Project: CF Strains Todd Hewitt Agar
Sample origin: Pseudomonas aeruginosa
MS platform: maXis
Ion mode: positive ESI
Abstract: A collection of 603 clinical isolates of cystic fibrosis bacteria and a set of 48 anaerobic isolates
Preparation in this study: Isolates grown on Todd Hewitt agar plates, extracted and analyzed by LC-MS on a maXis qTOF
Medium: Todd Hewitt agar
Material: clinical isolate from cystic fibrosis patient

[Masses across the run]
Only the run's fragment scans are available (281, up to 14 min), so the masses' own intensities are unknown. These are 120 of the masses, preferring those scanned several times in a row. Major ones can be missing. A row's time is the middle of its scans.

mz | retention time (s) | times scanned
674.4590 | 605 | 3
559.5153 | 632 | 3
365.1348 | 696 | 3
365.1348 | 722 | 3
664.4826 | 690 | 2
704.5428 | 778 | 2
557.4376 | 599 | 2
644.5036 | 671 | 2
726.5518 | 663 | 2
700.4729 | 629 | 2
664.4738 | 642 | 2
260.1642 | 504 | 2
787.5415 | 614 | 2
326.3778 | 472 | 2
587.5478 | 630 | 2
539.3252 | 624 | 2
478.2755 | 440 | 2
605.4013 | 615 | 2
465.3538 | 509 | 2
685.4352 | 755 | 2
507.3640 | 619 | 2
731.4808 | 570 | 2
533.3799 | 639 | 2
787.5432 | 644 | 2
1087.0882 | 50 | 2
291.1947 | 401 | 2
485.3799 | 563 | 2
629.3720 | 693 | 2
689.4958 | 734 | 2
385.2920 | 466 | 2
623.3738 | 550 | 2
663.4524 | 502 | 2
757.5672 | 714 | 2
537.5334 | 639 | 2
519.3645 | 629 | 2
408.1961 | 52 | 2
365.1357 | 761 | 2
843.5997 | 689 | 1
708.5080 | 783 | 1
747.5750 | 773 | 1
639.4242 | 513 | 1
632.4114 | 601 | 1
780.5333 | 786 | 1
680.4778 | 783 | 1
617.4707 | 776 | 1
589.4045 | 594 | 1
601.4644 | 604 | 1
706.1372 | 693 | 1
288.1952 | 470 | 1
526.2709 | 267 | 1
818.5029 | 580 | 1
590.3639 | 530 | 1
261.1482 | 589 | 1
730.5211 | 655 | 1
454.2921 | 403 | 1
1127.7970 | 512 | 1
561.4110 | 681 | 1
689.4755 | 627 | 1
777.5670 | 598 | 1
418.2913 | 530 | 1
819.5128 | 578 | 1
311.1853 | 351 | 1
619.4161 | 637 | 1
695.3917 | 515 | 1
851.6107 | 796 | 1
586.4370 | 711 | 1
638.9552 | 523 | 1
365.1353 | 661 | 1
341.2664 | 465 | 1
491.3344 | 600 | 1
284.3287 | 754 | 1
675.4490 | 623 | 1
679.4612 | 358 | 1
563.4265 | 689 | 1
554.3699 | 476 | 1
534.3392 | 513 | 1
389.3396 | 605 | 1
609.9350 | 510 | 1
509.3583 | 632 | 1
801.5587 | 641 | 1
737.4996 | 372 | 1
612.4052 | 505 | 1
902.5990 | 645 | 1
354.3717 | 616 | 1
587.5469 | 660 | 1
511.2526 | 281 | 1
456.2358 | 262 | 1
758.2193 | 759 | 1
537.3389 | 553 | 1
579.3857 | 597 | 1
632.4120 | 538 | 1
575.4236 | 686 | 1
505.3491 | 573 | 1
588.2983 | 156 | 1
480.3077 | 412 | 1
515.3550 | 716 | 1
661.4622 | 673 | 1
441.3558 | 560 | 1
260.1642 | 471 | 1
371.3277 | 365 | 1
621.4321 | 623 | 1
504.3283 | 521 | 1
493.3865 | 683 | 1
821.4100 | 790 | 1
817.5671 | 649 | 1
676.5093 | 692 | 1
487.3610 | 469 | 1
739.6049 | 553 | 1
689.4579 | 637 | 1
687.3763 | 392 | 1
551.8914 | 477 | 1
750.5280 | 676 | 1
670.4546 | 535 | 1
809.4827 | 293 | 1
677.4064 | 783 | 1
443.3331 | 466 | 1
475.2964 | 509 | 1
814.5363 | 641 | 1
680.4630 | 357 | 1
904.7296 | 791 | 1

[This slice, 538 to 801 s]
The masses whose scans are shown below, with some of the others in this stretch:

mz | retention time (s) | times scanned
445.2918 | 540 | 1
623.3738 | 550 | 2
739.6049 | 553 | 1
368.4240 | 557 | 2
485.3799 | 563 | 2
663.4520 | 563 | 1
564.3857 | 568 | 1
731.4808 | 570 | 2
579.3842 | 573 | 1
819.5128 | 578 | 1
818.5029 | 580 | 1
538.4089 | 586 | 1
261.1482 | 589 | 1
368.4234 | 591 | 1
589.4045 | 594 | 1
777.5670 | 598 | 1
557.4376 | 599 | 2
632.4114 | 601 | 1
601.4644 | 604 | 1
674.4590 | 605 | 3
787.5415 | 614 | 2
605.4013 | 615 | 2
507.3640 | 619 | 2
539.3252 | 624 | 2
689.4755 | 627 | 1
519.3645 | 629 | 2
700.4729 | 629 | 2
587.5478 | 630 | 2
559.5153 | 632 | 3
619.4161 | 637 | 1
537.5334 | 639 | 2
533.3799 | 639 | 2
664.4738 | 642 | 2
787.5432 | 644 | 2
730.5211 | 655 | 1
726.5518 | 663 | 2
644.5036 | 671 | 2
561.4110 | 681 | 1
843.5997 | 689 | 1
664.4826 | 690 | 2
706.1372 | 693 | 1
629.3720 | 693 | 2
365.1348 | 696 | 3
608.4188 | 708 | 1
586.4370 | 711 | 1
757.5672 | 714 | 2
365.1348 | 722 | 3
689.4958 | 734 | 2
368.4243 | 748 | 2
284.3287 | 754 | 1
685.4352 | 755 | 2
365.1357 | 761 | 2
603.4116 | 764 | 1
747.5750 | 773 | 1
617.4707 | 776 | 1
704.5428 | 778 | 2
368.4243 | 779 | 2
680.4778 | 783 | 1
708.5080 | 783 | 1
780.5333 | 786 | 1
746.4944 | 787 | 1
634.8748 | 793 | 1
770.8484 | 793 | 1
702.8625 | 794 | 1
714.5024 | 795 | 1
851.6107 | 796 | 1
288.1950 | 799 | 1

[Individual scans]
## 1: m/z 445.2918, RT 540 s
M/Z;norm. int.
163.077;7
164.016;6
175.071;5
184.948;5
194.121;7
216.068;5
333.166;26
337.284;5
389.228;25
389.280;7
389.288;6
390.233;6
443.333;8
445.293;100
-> Ion formula probably C25H42NaO5+. This ion alone may not settle the call.

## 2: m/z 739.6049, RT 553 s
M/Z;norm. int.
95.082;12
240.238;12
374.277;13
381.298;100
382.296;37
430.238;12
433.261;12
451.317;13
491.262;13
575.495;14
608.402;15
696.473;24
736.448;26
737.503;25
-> Ion formula C42H84NaO8+; adduct and structure open. A better scan would help confirm this. Much of the strong signal is not assigned to this ion.

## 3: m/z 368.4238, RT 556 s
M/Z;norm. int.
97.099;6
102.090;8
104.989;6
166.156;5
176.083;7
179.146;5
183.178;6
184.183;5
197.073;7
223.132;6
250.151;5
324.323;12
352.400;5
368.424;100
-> Ion formula probably C25H54N+. A better scan would help confirm this.

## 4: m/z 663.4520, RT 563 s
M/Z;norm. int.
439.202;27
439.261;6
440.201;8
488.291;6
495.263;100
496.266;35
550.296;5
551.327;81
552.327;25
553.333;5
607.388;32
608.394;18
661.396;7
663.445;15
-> Tentatively Tris(2,4-di-tert-butylphenyl)phosphate, CC(C)(C)c1ccc(OP(=O)(Oc2ccc(C(C)(C)C)cc2C(C)(C)C)Oc2ccc(C(C)(C)C)cc2C(C)(C)C)c(C(C)(C)C)c1 (C42H63O4P, [M+H]+). Estimated probability 0.57.
Peak formulas, by exact mass:
- 439.202 C26H32O4P+
- 495.263 C30H40O4P+
- 551.327 C34H48O4P+
- 607.388 C38H56O4P+
- 663.445 C42H64O4P+ (precursor)
Structure candidates for C42H63O4P [M+H]+, most likely first:
- Tris(2,4-di-tert-butylphenyl)phosphate, CC(C)(C)c1ccc(OP(=O)(Oc2ccc(C(C)(C)C)cc2C(C)(C)C)Oc2ccc(C(C)(C)C)cc2C(C)(C)C)c(C(C)(C)C)c1: 0.57
- something else: 0.43

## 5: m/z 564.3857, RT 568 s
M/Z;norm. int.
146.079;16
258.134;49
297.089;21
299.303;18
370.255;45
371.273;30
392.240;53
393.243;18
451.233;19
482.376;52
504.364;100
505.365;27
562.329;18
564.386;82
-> Losses from the precursor: C2H4O2 to 504.364. Small ions: 146.079 C6H12NO3+. Formula: undetermined. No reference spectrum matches.

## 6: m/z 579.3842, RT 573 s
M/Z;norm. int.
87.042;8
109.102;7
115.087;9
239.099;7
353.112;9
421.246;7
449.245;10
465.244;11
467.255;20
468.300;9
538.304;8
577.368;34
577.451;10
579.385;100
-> Ion formula probably C33H55O8+. The call may need more than this one scan.

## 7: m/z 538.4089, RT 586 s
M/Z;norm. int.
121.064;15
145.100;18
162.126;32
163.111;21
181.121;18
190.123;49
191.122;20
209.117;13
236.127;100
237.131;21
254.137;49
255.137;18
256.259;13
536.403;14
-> Ion formula probably C31H56NO6+. Estimated probability 0.59.
Peak formulas, by exact mass:
- 121.064 C8H9O+
- 145.100 C11H13+
- 162.126 C11H16N+
- 163.111 C11H15O+
- 181.121 C11H17O2+
- 190.123 C12H16NO+
- 209.117 C12H17O3+
- 236.127 C13H18NO3+
- 254.137 C13H20NO4+
Structure candidates for C31H55NO6 [M+H]+, most likely first:
- Malyngamide E, CCCCCCCC(C)CC(CC=CCCC(=O)NC(COC)C(O)C1=CC(C)C(O)C(C)(C)C1=O)OC: 0.18
- CCCCCCCC(C)CC(CC=CCCC(=O)NCC(O)(COC)C1=CC(C)C(O)C(C)(C)C1=O)OC: 0.06
- something else: 0.76

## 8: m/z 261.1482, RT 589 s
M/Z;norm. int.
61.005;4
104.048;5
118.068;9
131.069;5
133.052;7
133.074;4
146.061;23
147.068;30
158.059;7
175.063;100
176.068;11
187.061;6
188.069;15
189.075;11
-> Ion formula probably C16H21O3+. A better scan would help confirm this. Much of the strong signal is not assigned to this ion.

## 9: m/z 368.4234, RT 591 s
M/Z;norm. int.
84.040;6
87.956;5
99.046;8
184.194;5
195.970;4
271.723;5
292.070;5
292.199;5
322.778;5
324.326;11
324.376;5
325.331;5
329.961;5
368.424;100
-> Ion formula probably C25H54N+. A better scan would help confirm this.

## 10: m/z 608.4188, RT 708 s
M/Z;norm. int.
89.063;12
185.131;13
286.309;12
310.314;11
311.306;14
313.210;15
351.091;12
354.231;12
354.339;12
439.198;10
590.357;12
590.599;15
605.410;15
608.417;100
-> Ion formula probably C36H60NNaO3P+. This ion alone may not settle the call.

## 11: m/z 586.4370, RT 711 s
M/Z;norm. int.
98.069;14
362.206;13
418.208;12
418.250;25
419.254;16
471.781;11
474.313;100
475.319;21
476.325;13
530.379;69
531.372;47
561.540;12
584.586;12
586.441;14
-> Ion formula probably C36H61NO3P+. A better scan would help confirm this.

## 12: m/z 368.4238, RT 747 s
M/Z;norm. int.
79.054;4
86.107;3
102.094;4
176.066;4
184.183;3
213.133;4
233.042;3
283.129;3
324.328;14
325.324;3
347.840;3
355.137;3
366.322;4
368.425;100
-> Ion formula probably C25H54N+. A better scan would help confirm this.

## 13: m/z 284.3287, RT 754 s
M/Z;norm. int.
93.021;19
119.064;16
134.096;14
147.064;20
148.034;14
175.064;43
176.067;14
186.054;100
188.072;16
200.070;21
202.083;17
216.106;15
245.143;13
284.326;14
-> Formula: undetermined. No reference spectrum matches.

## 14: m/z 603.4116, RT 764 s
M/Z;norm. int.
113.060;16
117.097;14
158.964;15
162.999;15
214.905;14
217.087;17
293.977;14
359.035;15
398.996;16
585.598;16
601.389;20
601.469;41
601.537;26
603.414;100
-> Small ions: 113.060 C6H9O2+. Formula: undetermined. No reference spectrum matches.

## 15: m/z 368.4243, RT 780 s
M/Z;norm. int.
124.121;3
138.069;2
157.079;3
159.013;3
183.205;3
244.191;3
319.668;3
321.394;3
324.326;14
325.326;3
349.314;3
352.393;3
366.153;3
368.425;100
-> Ion formula probably C25H54N+. A better scan would help confirm this.

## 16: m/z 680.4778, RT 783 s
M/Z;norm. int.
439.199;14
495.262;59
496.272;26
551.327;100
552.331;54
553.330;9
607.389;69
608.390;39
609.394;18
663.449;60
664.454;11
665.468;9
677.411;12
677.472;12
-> Likely Tris(2,4-di-tert-butylphenyl)phosphate, CC(C)(C)c1ccc(OP(=O)(Oc2ccc(C(C)(C)C)cc2C(C)(C)C)Oc2ccc(C(C)(C)C)cc2C(C)(C)C)c(C(C)(C)C)c1 or a close isomer (C42H63O4P, [M+NH4]+). Estimated probability 0.71.
Peak formulas, by exact mass:
- 439.199 C26H32O4P+
- 495.262 C30H40O4P+
- 551.327 C34H48O4P+
- 607.389 C38H56O4P+
- 663.449 C42H64O4P+
Structure candidates for C42H63O4P [M+NH4]+, most likely first:
- Tris(2,4-di-tert-butylphenyl)phosphate, CC(C)(C)c1ccc(OP(=O)(Oc2ccc(C(C)(C)C)cc2C(C)(C)C)Oc2ccc(C(C)(C)C)cc2C(C)(C)C)c(C(C)(C)C)c1: 0.41
- something else: 0.59

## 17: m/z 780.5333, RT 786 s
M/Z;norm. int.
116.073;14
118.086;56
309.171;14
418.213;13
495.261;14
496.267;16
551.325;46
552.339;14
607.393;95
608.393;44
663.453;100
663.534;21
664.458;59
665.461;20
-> Small ions: 118.086 C5H12NO2+. Formula: undetermined. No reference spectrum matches.

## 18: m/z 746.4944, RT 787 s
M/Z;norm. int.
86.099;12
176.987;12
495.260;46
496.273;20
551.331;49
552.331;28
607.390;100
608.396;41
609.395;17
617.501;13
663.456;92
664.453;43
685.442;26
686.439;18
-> Formula: undetermined. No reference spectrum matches.

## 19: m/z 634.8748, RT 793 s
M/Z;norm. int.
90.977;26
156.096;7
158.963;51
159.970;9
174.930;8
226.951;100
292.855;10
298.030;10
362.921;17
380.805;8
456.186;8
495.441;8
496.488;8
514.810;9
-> Likely salt cluster ion. A better scan would help confirm this. Estimated probability 0.78.

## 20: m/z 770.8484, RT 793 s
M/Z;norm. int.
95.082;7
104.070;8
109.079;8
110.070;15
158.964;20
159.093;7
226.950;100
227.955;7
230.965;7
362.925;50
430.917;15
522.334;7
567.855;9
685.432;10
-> Small ions: 104.070 C4H10NO2+. Formula: undetermined. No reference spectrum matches.

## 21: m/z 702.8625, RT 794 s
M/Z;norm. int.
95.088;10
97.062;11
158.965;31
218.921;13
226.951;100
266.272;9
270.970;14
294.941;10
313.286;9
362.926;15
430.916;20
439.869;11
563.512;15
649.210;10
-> Likely salt cluster ion. A better scan would help confirm this. Estimated probability 0.76.

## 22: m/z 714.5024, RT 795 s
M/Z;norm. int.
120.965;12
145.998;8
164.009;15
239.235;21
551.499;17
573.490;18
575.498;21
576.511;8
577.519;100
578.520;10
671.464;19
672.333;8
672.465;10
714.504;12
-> Ion C37H74NNaO8P+, likely [M+Na]+ of C37H74NO8P; structure open. A better scan would help confirm this. Estimated probability 0.72.
Peak formulas, by exact mass:
- 145.998 C2H6NNaO3P+
- 239.235 C16H31O+
- 575.498 C35H68NaO4+
- 576.511 C33H71NO4P+
- 671.464 C35H69NaO8P+
- 714.504 C37H74NNaO8P+ (precursor)

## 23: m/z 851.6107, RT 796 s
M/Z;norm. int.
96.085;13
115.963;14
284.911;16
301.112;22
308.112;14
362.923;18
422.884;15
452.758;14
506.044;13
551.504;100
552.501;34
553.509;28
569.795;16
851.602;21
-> Ion formula probably C44H88N2O11P+.

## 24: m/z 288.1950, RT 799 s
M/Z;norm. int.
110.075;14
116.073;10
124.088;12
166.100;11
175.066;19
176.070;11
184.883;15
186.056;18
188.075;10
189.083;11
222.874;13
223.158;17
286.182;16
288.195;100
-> Ion formula probably C18H26NO2+.

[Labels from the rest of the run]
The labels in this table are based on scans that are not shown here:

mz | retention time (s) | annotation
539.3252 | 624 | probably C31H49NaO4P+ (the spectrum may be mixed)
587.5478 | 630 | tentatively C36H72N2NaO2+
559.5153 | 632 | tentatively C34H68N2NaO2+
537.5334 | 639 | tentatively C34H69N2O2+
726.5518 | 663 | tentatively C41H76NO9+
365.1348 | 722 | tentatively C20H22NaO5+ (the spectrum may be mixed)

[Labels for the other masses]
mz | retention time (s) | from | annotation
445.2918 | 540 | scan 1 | tentatively C25H42NaO5+
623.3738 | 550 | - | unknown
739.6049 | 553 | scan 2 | probably C42H84NaO8+ (the spectrum may be mixed)
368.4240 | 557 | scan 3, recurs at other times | tentatively C25H54N+ (perhaps background, or a peak's tail)
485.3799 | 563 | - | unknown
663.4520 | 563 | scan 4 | tentatively Tris(2,4-di-tert-butylphenyl)phosphate, C42H63O4P [M+H]+, usually a lab contaminant
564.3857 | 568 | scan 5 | unknown
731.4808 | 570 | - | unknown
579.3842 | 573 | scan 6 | tentatively C33H55O8+
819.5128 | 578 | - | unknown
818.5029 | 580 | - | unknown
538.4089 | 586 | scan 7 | tentatively C31H56NO6+
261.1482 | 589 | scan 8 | tentatively C16H21O3+ (the spectrum may be mixed)
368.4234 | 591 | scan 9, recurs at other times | tentatively C25H54N+ (perhaps background, or a peak's tail)
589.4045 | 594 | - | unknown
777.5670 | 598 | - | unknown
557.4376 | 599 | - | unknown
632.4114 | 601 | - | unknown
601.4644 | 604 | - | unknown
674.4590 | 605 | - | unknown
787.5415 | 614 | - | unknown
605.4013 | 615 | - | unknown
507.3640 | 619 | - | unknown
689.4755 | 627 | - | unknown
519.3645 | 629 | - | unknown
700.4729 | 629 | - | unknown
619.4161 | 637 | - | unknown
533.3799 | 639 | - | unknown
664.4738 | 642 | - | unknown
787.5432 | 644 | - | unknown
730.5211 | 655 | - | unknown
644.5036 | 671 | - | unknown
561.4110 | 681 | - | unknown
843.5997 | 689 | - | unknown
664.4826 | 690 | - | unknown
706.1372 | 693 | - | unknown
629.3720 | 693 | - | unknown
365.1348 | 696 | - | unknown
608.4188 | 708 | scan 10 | tentatively C36H60NNaO3P+
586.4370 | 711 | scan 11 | tentatively C36H61NO3P+
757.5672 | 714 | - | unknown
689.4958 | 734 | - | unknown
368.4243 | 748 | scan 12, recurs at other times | tentatively C25H54N+ (perhaps background, or a peak's tail)
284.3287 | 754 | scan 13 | unknown
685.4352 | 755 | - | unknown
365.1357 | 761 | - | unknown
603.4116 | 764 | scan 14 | unknown
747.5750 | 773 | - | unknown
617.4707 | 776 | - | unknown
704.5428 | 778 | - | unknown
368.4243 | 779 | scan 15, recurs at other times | tentatively C25H54N+ (perhaps background, or a peak's tail)
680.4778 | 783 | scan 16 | likely Tris(2,4-di-tert-butylphenyl)phosphate or an isomer, C42H63O4P [M+NH4]+, usually a lab contaminant
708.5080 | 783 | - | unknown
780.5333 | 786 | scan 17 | unknown
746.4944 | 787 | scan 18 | unknown
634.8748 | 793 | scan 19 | probably a salt cluster ion
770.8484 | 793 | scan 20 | unknown
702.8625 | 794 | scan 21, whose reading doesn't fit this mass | unknown
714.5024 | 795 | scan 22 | probably C37H74NO8P [M+Na]+
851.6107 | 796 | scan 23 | tentatively C44H88N2O11P+
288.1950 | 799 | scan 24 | tentatively C18H26NO2+